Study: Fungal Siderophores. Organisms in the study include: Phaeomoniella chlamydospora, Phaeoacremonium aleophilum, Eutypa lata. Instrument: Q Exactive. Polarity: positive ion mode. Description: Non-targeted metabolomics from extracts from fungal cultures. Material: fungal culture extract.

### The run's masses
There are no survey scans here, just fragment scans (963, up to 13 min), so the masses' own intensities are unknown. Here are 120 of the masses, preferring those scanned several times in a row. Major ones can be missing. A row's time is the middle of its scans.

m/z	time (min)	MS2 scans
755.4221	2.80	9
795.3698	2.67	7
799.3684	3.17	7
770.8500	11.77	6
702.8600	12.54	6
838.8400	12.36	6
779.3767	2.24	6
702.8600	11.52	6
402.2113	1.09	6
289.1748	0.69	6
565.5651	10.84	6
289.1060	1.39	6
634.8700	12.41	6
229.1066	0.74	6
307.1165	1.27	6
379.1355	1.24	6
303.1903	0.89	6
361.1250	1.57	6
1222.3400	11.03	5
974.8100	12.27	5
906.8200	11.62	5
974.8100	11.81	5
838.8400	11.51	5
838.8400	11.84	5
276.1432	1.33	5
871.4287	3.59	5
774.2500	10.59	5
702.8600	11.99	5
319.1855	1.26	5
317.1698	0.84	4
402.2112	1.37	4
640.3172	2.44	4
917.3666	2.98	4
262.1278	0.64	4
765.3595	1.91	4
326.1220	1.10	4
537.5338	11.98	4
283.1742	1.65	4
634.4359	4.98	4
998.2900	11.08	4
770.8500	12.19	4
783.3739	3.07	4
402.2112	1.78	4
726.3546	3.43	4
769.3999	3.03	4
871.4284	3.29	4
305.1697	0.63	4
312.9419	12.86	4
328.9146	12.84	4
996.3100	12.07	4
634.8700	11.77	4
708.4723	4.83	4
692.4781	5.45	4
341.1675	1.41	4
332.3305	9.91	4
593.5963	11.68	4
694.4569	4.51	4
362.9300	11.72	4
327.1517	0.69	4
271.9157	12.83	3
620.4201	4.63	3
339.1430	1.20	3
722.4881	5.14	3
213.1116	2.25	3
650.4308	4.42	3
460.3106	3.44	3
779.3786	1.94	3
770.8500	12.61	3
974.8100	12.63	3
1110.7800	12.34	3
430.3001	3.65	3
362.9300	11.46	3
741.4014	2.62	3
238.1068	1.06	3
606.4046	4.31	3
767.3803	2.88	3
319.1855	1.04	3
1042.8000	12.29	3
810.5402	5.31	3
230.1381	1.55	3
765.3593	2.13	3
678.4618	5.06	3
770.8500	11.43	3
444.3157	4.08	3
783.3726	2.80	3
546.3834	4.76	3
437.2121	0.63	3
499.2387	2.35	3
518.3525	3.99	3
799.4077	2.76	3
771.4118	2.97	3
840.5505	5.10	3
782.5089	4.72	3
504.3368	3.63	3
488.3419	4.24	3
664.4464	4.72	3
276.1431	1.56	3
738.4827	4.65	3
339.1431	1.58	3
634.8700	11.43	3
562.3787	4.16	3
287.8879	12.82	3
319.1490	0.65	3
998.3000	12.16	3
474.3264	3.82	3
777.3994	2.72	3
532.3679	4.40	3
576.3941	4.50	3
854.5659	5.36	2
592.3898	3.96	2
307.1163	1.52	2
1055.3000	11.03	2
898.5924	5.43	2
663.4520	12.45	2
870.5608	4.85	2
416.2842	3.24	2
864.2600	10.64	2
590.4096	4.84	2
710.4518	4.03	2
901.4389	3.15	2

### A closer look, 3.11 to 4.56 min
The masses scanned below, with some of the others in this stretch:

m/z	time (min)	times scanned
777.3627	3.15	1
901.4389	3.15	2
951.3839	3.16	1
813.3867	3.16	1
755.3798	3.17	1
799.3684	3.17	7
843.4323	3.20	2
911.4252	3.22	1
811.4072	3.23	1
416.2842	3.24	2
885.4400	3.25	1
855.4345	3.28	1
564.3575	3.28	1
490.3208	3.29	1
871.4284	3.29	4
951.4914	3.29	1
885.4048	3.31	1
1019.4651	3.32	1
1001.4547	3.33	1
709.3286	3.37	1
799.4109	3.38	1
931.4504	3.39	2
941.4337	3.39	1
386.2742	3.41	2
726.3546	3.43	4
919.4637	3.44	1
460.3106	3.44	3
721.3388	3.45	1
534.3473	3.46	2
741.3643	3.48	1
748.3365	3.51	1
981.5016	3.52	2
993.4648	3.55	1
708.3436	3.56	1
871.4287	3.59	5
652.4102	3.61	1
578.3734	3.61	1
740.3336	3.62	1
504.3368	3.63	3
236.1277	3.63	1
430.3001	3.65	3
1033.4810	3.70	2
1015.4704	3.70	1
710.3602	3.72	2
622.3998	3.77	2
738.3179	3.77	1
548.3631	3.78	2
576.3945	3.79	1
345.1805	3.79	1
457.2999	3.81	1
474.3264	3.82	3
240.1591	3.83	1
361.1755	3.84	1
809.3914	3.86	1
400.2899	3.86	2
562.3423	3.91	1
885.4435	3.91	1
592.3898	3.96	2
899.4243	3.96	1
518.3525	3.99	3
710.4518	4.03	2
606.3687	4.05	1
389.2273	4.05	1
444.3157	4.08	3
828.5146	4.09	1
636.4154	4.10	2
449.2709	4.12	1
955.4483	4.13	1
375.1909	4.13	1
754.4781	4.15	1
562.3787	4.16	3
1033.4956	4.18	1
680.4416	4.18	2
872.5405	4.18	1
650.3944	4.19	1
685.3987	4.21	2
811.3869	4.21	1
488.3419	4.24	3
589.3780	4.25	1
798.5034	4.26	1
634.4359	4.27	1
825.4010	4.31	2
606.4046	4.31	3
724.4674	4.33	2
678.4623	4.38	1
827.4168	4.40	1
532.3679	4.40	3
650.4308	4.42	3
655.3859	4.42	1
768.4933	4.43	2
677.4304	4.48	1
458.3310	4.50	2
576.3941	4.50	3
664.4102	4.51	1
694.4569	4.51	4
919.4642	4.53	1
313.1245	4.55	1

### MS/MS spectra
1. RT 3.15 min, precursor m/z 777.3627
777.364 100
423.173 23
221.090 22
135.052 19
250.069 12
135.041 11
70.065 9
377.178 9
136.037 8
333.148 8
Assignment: Likely formula C34H54N6O13 ([M+Na]+, ion C34H54N6NaO13+). (p = 0.91). Class: Carboxylic acids and derivatives. Another ion of the same compound would help confirm this.
Annotated peaks: 70.065 C4H8N+ | 136.037 C5H7NNaO2+ | 777.364 C34H54N6NaO13+ (precursor)

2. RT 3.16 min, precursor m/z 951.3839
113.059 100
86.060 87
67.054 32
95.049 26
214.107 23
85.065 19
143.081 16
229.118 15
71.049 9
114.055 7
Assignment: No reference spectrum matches. No formula scored well. Fragments with one fitting formula: 143.081 C6H11N2O2+, 114.055 C5H8NO2+, 113.059 C6H9O2+, 95.049 C6H7O+, 86.060 C4H8NO+, 85.065 C5H9O+, 71.049 C4H7O+, 67.054 C5H7+.

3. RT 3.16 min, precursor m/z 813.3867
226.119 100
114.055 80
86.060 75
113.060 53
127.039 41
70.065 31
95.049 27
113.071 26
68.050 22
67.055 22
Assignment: Ion formula probably C36H57N6O15+. (p = 0.68).
Annotated peaks: 67.055 C5H7+ | 68.050 C4H6N+ | 70.065 C4H8N+ | 86.060 C4H8NO+ | 95.049 C6H7O+ | 113.060 C6H9O2+ | 113.071 C5H9N2O+ | 114.055 C5H8NO2+ | 127.039 C6H7O3+ | 226.119 C10H16N3O3+

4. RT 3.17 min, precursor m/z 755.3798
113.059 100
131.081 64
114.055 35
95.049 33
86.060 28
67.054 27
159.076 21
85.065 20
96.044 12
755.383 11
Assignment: Appears at about the same time as scan 1, and the two masses fit one molecule, C34H54N6O13, as [M+Na]+ there and [M+H]+ here. That would make the ion C34H55N6O13+.
Annotated peaks: 67.054 C5H7+ | 85.065 C5H9O+ | 86.060 C4H8NO+ | 95.049 C6H7O+ | 96.044 C5H6NO+ | 113.059 C6H9O2+ | 114.055 C5H8NO2+ | 131.081 C5H11N2O2+ | 159.076 C6H11N2O3+ | 755.383 C34H55N6O13+ (precursor)

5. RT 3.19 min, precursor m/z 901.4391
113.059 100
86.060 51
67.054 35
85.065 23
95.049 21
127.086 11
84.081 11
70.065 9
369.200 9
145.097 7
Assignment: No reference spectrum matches. No formula scored well. Fragments with one fitting formula: 145.097 C6H13N2O2+, 127.086 C6H11N2O+, 113.059 C6H9O2+, 95.049 C6H7O+, 86.060 C4H8NO+, 85.065 C5H9O+, 84.081 C5H10N+, 70.065 C4H8N+, 67.054 C5H7+.

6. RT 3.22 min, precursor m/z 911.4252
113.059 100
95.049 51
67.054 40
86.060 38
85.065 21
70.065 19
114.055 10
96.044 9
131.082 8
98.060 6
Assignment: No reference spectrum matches. No formula scored well. Fragments with one fitting formula: 114.055 C5H8NO2+, 113.059 C6H9O2+, 98.060 C5H8NO+, 96.044 C5H6NO+, 95.049 C6H7O+, 86.060 C4H8NO+, 85.065 C5H9O+, 70.065 C4H8N+, 67.054 C5H7+.

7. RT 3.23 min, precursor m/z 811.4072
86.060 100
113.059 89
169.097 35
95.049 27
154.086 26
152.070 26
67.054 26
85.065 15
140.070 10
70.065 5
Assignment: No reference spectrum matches. No formula scored well. Fragments with one fitting formula: 169.097 C8H13N2O2+, 154.086 C8H12NO2+, 152.070 C8H10NO2+, 140.070 C7H10NO2+, 113.059 C6H9O2+, 95.049 C6H7O+, 86.060 C4H8NO+, 85.065 C5H9O+, 70.065 C4H8N+, 67.054 C5H7+.

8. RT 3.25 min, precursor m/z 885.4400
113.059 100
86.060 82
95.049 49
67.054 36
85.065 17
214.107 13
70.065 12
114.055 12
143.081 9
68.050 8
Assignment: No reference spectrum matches. No formula scored well. Fragments with one fitting formula: 143.081 C6H11N2O2+, 114.055 C5H8NO2+, 113.059 C6H9O2+, 95.049 C6H7O+, 86.060 C4H8NO+, 85.065 C5H9O+, 70.065 C4H8N+, 68.050 C4H6N+, 67.054 C5H7+.

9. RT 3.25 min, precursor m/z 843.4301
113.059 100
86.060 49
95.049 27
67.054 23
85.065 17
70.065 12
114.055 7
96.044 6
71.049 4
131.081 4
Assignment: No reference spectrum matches. No formula scored well. Fragments with one fitting formula: 114.055 C5H8NO2+, 113.059 C6H9O2+, 96.044 C5H6NO+, 95.049 C6H7O+, 86.060 C4H8NO+, 85.065 C5H9O+, 70.065 C4H8N+, 67.054 C5H7+.

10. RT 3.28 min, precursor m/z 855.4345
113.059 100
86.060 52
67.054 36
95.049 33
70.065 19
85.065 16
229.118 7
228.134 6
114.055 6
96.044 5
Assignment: Ion formula probably C39H63N6O15+. (p = 0.51).
Annotated peaks: 67.054 C5H7+ | 70.065 C4H8N+ | 85.065 C5H9O+ | 86.060 C4H8NO+ | 95.049 C6H7O+ | 96.044 C5H6NO+ | 113.059 C6H9O2+ | 114.055 C5H8NO2+ | 228.134 C10H18N3O3+

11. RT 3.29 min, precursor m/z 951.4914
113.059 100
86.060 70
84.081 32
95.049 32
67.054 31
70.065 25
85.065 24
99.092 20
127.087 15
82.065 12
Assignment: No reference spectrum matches. No formula scored well. Fragments with one fitting formula: 127.087 C6H11N2O+, 113.059 C6H9O2+, 99.092 C5H11N2+, 95.049 C6H7O+, 86.060 C4H8NO+, 85.065 C5H9O+, 84.081 C5H10N+, 82.065 C5H8N+, 70.065 C4H8N+, 67.054 C5H7+.

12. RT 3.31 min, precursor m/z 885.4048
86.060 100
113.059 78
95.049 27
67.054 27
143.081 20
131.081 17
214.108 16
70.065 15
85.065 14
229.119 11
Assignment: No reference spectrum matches. No formula scored well. Fragments with one fitting formula: 143.081 C6H11N2O2+, 131.081 C5H11N2O2+, 113.059 C6H9O2+, 95.049 C6H7O+, 86.060 C4H8NO+, 85.065 C5H9O+, 70.065 C4H8N+, 67.054 C5H7+.

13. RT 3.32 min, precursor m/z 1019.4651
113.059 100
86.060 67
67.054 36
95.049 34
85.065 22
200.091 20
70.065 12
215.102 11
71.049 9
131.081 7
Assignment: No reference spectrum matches. No formula scored well. Fragments with one fitting formula: 131.081 C5H11N2O2+, 113.059 C6H9O2+, 95.049 C6H7O+, 86.060 C4H8NO+, 85.065 C5H9O+, 71.049 C4H7O+, 70.065 C4H8N+, 67.054 C5H7+.

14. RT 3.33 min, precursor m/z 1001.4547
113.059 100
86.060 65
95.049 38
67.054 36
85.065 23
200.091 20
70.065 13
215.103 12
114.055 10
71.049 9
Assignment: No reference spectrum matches. No formula scored well. Fragments with one fitting formula: 114.055 C5H8NO2+, 113.059 C6H9O2+, 95.049 C6H7O+, 86.060 C4H8NO+, 85.065 C5H9O+, 71.049 C4H7O+, 70.065 C4H8N+, 67.054 C5H7+.

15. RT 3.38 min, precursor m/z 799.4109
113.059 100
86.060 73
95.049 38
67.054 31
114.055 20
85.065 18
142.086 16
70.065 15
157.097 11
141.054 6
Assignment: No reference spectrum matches. No formula scored well. Fragments with one fitting formula: 157.097 C7H13N2O2+, 142.086 C7H12NO2+, 141.054 C7H9O3+, 114.055 C5H8NO2+, 113.059 C6H9O2+, 95.049 C6H7O+, 86.060 C4H8NO+, 85.065 C5H9O+, 70.065 C4H8N+, 67.054 C5H7+.

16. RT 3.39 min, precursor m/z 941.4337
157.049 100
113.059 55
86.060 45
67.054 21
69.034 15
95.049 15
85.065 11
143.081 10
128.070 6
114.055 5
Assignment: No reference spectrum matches. No formula scored well. Fragments with one fitting formula: 157.049 C7H9O4+, 143.081 C6H11N2O2+, 128.070 C6H10NO2+, 113.059 C6H9O2+, 95.049 C6H7O+, 86.060 C4H8NO+, 85.065 C5H9O+, 69.034 C4H5O+, 67.054 C5H7+.

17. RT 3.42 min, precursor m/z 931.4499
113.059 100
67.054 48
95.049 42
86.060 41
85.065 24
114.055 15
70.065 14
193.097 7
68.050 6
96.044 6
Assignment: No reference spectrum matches. No formula scored well. Fragments with one fitting formula: 114.055 C5H8NO2+, 113.059 C6H9O2+, 96.044 C5H6NO+, 95.049 C6H7O+, 86.060 C4H8NO+, 85.065 C5H9O+, 70.065 C4H8N+, 68.050 C4H6N+, 67.054 C5H7+.

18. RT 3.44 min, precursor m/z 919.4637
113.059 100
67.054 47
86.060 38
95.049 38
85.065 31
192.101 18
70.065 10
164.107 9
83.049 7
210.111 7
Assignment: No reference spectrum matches. No formula scored well. Fragments with one fitting formula: 164.107 C10H14NO+, 113.059 C6H9O2+, 95.049 C6H7O+, 86.060 C4H8NO+, 85.065 C5H9O+, 83.049 C5H7O+, 70.065 C4H8N+, 67.054 C5H7+.

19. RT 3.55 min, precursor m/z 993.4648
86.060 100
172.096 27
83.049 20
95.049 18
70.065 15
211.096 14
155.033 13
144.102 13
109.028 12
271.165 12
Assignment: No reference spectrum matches. No formula scored well. Fragments with one fitting formula: 172.096 C8H14NO3+, 155.033 C7H7O4+, 144.102 C7H14NO2+, 109.028 C6H5O2+, 95.049 C6H7O+, 86.060 C4H8NO+, 83.049 C5H7O+, 70.065 C4H8N+.

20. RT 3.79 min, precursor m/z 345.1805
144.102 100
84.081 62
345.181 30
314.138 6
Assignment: Likely formula C19H24N2O4 ([M+H]+, ion C19H25N2O4+). (p = 0.80).
Annotated peaks: 84.081 C5H10N+ | 144.102 C7H14NO2+ | 314.138 C18H20NO4+ (loss of CH5N) | 345.181 C19H25N2O4+ (precursor)

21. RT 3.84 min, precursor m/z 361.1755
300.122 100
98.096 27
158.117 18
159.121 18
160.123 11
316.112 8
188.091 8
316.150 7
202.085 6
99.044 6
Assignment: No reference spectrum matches. Ranked ion formulas (unconfirmed): C19H25N2O5+ 0.18. Fragments with one fitting formula: 158.117 C8H16NO2+, 99.044 C5H7O2+, 98.096 C6H12N+.

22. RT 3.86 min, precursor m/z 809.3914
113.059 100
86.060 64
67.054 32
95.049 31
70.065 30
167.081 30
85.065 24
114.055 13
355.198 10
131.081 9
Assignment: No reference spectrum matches. No formula scored well. Fragments with one fitting formula: 167.081 C8H11N2O2+, 131.081 C5H11N2O2+, 114.055 C5H8NO2+, 113.059 C6H9O2+, 95.049 C6H7O+, 86.060 C4H8NO+, 85.065 C5H9O+, 70.065 C4H8N+, 67.054 C5H7+.

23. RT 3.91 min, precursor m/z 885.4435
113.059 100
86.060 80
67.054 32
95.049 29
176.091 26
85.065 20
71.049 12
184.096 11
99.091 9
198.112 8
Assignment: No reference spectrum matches. No formula scored well. Fragments with one fitting formula: 113.059 C6H9O2+, 99.091 C5H11N2+, 95.049 C6H7O+, 86.060 C4H8NO+, 85.065 C5H9O+, 71.049 C4H7O+, 67.054 C5H7+.

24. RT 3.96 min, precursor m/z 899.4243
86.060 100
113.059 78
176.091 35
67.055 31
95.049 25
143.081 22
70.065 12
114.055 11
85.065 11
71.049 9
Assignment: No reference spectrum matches. No formula scored well. Fragments with one fitting formula: 143.081 C6H11N2O2+, 114.055 C5H8NO2+, 113.059 C6H9O2+, 95.049 C6H7O+, 86.060 C4H8NO+, 85.065 C5H9O+, 71.049 C4H7O+, 70.065 C4H8N+, 67.055 C5H7+.

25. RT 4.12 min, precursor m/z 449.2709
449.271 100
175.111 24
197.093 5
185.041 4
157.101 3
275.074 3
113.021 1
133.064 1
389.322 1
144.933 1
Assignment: Likely formula C20H42O9 ([M+Na]+, ion C20H42NaO9+). (p = 0.84). Class: Organooxygen compounds. Another ion of the same compound would help confirm this.
Annotated peaks: 113.021 C3H6NaO3+ | 157.101 C12H13+ | 175.111 C12H15O+ | 449.271 C20H42NaO9+ (precursor)

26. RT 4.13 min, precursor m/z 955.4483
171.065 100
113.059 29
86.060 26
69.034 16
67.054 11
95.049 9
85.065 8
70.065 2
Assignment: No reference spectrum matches. No formula scored well. Fragments with one fitting formula: 171.065 C8H11O4+, 113.059 C6H9O2+, 95.049 C6H7O+, 86.060 C4H8NO+, 85.065 C5H9O+, 69.034 C4H5O+, 67.054 C5H7+.

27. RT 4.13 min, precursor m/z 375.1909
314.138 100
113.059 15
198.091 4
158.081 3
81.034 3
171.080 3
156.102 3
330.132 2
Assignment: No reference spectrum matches. Ranked ion formulas (unconfirmed): C20H27N2O5+ 0.86. Top candidate: [M+H]+ of C20H26N2O5. If C20H27N2O5+: assigned product ions: 314.138 C18H20NO4+, 198.091 C13H12NO+, 113.059 C6H9O2+.

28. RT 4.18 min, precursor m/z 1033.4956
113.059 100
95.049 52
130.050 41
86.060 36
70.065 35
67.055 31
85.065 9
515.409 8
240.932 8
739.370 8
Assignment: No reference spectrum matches. No formula scored well. Fragments with one fitting formula: 130.050 C5H8NO3+, 113.059 C6H9O2+, 95.049 C6H7O+, 86.060 C4H8NO+, 85.065 C5H9O+, 70.065 C4H8N+, 67.055 C5H7+.

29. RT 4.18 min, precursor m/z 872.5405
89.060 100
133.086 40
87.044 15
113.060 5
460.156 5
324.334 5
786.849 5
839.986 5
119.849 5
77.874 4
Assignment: Likely OCCOCCOCCOCCOCCOCCOCCOCCOCCOCCOCCOCCOCCOCCOCCOCCOCCOCCOCCO (C38H78O20, [M+NH4]+). (p = 0.71). Class: Organooxygen compounds.
Ranked candidates for C38H78O20 [M+NH4]+: OCCOCCOCCOCCOCCOCCOCCOCCOCCOCCOCCOCCOCCOCCOCCOCCOCCOCCOCCO (71%) | none of these (29%)
Annotated peaks: 87.044 C4H7O2+ | 89.060 C4H9O2+ | 113.060 C6H9O2+ | 133.086 C6H13O3+

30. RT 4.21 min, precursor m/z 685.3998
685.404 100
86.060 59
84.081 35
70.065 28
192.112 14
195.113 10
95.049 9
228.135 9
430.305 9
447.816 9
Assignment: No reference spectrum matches. Ranked ion formulas (unconfirmed): C33H57N4O11+ 0.14. Fragments with one fitting formula: 95.049 C6H7O+, 86.060 C4H8NO+, 84.081 C5H10N+, 70.065 C4H8N+.

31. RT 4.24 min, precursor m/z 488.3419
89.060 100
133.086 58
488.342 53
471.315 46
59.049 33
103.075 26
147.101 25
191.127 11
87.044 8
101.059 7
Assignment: Likely formula C22H46O10 ([M+NH4]+, ion C22H50NO10+). (p = 0.97). Class: Organooxygen compounds.
Ranked candidates for C22H46O10 [M+NH4]+: CCCOCCOCCOCCOCCOCCOCCOCCOCCOCCOC (28%) | COCCOCCOCCOCCOCCOCCOCCOCCOCCOC(C)C (11%) | none of these (61%)
Annotated peaks: 59.049 C3H7O+ | 87.044 C4H7O2+ | 89.060 C4H9O2+ | 101.059 C5H9O2+ | 103.075 C5H11O2+ | 133.086 C6H13O3+ | 147.101 C7H15O3+ | 191.127 C9H19O4+ | 471.315 C22H47O10+ (loss of NH3) | 488.342 C22H50NO10+ (precursor)

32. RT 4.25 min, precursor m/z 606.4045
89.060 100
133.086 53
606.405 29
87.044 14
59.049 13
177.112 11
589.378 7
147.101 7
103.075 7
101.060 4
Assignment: Likely formula C27H56O13 ([M+NH4]+, ion C27H60NO13+). (p = 0.99).
Annotated peaks: 59.049 C3H7O+ | 87.044 C4H7O2+ | 89.060 C4H9O2+ | 103.075 C5H11O2+ | 133.086 C6H13O3+ | 147.101 C7H15O3+ | 177.112 C8H17O4+ | 589.378 C27H57O13+ (loss of NH3) | 606.405 C27H60NO13+ (precursor)

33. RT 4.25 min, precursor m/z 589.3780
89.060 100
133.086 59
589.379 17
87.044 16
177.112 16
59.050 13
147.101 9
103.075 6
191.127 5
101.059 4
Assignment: Elutes with scan 32, and the two masses fit one molecule, C27H56O13, as [M+NH4]+ there and [M+H]+ here. The ion is then C27H57O13+.
Annotated peaks: 59.050 C3H7O+ | 87.044 C4H7O2+ | 89.060 C4H9O2+ | 101.059 C5H9O2+ | 103.075 C5H11O2+ | 133.086 C6H13O3+ | 147.101 C7H15O3+ | 177.112 C8H17O4+ | 191.127 C9H19O4+ | 589.379 C27H57O13+ (precursor)

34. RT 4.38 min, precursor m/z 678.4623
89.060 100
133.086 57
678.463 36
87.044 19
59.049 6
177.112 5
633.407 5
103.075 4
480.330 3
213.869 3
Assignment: Likely formula C31H64O14 ([M+NH4]+, ion C31H68NO14+). (p = 0.92).
Annotated peaks: 59.049 C3H7O+ | 87.044 C4H7O2+ | 89.060 C4H9O2+ | 103.075 C5H11O2+ | 133.086 C6H13O3+ | 177.112 C8H17O4+ | 678.463 C31H68NO14+ (precursor)

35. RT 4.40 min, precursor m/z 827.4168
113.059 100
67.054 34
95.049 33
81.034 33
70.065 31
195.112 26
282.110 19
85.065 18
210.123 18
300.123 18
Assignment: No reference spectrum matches. No formula scored well. Fragments with one fitting formula: 113.059 C6H9O2+, 95.049 C6H7O+, 85.065 C5H9O+, 81.034 C5H5O+, 70.065 C4H8N+, 67.054 C5H7+.

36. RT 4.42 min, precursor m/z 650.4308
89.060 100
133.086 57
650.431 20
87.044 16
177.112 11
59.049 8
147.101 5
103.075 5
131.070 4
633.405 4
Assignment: Likely formula C29H60O14 ([M+NH4]+, ion C29H64NO14+). (p = 0.92). Class: Organooxygen compounds.
Annotated peaks: 59.049 C3H7O+ | 87.044 C4H7O2+ | 89.060 C4H9O2+ | 103.075 C5H11O2+ | 131.070 C6H11O3+ | 133.086 C6H13O3+ | 147.101 C7H15O3+ | 177.112 C8H17O4+ | 633.405 C29H61O14+ (loss of NH3) | 650.431 C29H64NO14+ (precursor)

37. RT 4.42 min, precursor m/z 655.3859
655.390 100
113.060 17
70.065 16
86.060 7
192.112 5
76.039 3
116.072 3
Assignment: Appears at about the same time as scan 36, and the two masses fit one molecule, C29H60O14, as [M+NH4]+ there and [M+Na]+ here. Without that clue: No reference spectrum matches. No formula scored well. Fragments with one fitting formula: 113.060 C6H9O2+, 86.060 C4H8NO+, 76.039 C2H6NO2+, 70.065 C4H8N+.

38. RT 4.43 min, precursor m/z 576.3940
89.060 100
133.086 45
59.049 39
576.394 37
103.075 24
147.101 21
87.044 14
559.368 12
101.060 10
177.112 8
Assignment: Likely formula C26H54O12 ([M+NH4]+, ion C26H58NO12+). (p = 0.97). Class: Organooxygen compounds.
Ranked candidates for C26H54O12 [M+NH4]+: COCCOCCOCCOCCOCCOCCOCCOCCOCCOCCOCCOC(C)C (21%) | CCCOCCOCCOCCOCCOCCOCCOCCOCCOCCOCCOCCOC (9%) | CCCOCCOCCOCCOCC(COCCOCCOCCOC)OCCOCCOCCOC (4%) | none of these (66%)
Annotated peaks: 59.049 C3H7O+ | 87.044 C4H7O2+ | 89.060 C4H9O2+ | 101.060 C5H9O2+ | 103.075 C5H11O2+ | 133.086 C6H13O3+ | 147.101 C7H15O3+ | 177.112 C8H17O4+ | 559.368 C26H55O12+ (loss of NH3) | 576.394 C26H58NO12+ (precursor)

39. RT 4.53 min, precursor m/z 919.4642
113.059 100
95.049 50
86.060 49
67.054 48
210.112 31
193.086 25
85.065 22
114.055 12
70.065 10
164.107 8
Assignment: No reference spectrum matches. No formula scored well. Fragments with one fitting formula: 164.107 C10H14NO+, 114.055 C5H8NO2+, 113.059 C6H9O2+, 95.049 C6H7O+, 86.060 C4H8NO+, 85.065 C5H9O+, 70.065 C4H8N+, 67.054 C5H7+.

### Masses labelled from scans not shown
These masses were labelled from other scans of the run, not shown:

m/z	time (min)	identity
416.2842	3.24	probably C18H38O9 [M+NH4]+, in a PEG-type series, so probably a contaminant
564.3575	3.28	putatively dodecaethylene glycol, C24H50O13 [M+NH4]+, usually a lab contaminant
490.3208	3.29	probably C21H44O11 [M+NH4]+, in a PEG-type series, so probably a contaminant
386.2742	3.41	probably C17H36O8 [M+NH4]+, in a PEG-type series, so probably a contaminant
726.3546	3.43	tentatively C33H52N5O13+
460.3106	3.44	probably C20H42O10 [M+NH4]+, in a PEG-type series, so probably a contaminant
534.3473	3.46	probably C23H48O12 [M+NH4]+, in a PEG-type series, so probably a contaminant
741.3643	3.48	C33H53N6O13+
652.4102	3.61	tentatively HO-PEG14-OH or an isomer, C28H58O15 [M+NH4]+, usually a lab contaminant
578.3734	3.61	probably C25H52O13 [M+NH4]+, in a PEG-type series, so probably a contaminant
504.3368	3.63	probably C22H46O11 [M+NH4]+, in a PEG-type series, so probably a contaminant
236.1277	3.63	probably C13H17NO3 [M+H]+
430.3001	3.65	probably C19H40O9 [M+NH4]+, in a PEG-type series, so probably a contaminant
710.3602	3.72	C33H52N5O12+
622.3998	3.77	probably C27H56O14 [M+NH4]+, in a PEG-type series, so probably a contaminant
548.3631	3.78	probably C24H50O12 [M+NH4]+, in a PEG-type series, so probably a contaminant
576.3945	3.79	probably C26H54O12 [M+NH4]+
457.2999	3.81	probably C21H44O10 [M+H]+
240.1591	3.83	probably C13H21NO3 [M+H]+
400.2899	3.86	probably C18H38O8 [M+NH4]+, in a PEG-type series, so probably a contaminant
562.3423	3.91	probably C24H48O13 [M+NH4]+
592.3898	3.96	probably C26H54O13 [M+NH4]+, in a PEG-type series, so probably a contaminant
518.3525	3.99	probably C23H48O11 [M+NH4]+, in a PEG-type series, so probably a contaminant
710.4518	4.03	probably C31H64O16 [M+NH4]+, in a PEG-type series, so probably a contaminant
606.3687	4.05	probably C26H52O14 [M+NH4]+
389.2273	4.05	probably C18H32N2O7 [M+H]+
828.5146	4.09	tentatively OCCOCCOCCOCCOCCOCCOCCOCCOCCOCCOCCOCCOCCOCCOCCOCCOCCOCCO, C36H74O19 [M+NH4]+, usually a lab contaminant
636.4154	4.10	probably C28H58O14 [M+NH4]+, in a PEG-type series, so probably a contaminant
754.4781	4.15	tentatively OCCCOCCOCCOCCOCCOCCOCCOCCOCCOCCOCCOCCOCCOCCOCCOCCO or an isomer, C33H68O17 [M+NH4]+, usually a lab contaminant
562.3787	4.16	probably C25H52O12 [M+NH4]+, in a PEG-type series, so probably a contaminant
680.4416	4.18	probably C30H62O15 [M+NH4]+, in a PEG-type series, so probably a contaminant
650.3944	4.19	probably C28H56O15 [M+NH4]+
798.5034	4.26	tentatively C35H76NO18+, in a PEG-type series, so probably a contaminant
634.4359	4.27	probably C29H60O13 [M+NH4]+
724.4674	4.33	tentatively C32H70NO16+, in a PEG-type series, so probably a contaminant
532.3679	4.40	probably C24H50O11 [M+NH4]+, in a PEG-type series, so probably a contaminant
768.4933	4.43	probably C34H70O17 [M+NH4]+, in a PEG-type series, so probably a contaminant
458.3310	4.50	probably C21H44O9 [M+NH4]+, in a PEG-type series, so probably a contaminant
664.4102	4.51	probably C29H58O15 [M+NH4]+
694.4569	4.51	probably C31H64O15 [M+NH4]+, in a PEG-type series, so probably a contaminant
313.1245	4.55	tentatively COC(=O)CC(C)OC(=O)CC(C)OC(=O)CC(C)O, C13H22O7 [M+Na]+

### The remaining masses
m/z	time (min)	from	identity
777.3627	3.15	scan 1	probably C34H54N6O13 [M+Na]+
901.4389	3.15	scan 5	not assigned
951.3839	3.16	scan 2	not assigned
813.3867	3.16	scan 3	tentatively C36H57N6O15+
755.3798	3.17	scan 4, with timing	probably [M+H]+ of the molecule that gives 777.3627 (C34H54N6O13)
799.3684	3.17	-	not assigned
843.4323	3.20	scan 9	not assigned
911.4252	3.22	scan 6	not assigned
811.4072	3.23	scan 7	not assigned
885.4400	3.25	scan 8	not assigned
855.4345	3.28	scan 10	tentatively C39H63N6O15+
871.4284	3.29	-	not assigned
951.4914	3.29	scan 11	not assigned
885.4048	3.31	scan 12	not assigned
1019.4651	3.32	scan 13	not assigned
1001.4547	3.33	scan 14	not assigned
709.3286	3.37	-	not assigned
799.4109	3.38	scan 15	not assigned
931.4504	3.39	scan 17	not assigned
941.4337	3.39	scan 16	not assigned
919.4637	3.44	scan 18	not assigned
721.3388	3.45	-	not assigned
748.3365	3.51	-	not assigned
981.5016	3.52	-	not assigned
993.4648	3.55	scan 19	not assigned
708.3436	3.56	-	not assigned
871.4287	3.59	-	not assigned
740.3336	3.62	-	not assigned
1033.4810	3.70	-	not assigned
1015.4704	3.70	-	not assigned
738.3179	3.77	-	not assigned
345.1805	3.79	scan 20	probably C19H24N2O4 [M+H]+
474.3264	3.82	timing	probably [M+NH4]+ of the molecule that gives 457.2999 (C21H44O10)
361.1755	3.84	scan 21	not assigned
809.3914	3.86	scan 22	not assigned
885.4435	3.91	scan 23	not assigned
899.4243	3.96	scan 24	not assigned
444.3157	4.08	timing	probably [M+NH4]+ of the molecule that gives 449.2709 (C20H42O9)
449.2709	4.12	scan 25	probably C20H42O9 [M+Na]+
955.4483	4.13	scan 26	not assigned
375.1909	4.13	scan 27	not assigned
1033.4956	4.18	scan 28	not assigned
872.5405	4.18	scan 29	likely OCCOCCOCCOCCOCCOCCOCCOCCOCCOCCOCCOCCOCCOCCOCCOCCOCCOCCOCCO, C38H78O20 [M+NH4]+, usually a lab contaminant
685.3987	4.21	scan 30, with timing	probably [M+Na]+ of the molecule that gives 680.4416 (C30H62O15), in a PEG-type series, so probably a contaminant
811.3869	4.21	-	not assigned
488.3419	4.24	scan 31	probably C22H46O10 [M+NH4]+, in a PEG-type series, so probably a contaminant
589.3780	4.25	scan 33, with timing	probably [M+H]+ of the molecule that gives 606.4046 (C27H56O13), in a PEG-type series, so probably a contaminant
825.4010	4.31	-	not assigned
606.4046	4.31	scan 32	probably C27H56O13 [M+NH4]+, in a PEG-type series, so probably a contaminant
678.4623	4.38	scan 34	probably C31H64O14 [M+NH4]+
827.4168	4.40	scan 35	not assigned
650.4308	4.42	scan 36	probably C29H60O14 [M+NH4]+, in a PEG-type series, so probably a contaminant
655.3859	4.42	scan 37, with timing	probably [M+Na]+ of the molecule that gives 650.4308 (C29H60O14), in a PEG-type series, so probably a contaminant
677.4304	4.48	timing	probably [M+H]+ of the molecule that gives 694.4569 (C31H64O15), in a PEG-type series, so probably a contaminant
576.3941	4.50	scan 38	probably C26H54O12 [M+NH4]+, in a PEG-type series, so probably a contaminant
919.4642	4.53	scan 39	not assigned

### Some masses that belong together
- At 3.15 min, 2 masses probably come from one molecule, C34H54N6O13: 777.3627 [M+Na]+ and 755.3798 [M+H]+.
- At 3.81 min, 2 masses probably come from one molecule, C21H44O10: 457.2999 [M+H]+ and 474.3264 [M+NH4]+.
- At 4.12 min, 2 masses probably come from one molecule, C20H42O9: 449.2709 [M+Na]+ and 444.3157 [M+NH4]+.
- At 4.18 min, 2 masses probably come from one molecule, C30H62O15, in a PEG-type series, so probably a contaminant: 680.4416 [M+NH4]+ and 685.3987 [M+Na]+.
- At 4.31 min, 2 masses probably come from one molecule, C27H56O13, in a PEG-type series, so probably a contaminant: 606.4046 [M+NH4]+ and 589.3780 [M+H]+.
- At 4.42 min, 2 masses probably come from one molecule, C29H60O14, in a PEG-type series, so probably a contaminant: 650.4308 [M+NH4]+ and 655.3859 [M+Na]+.
- At 4.51 min, 2 masses probably come from one molecule, C31H64O15, in a PEG-type series, so probably a contaminant: 694.4569 [M+NH4]+ and 677.4304 [M+H]+.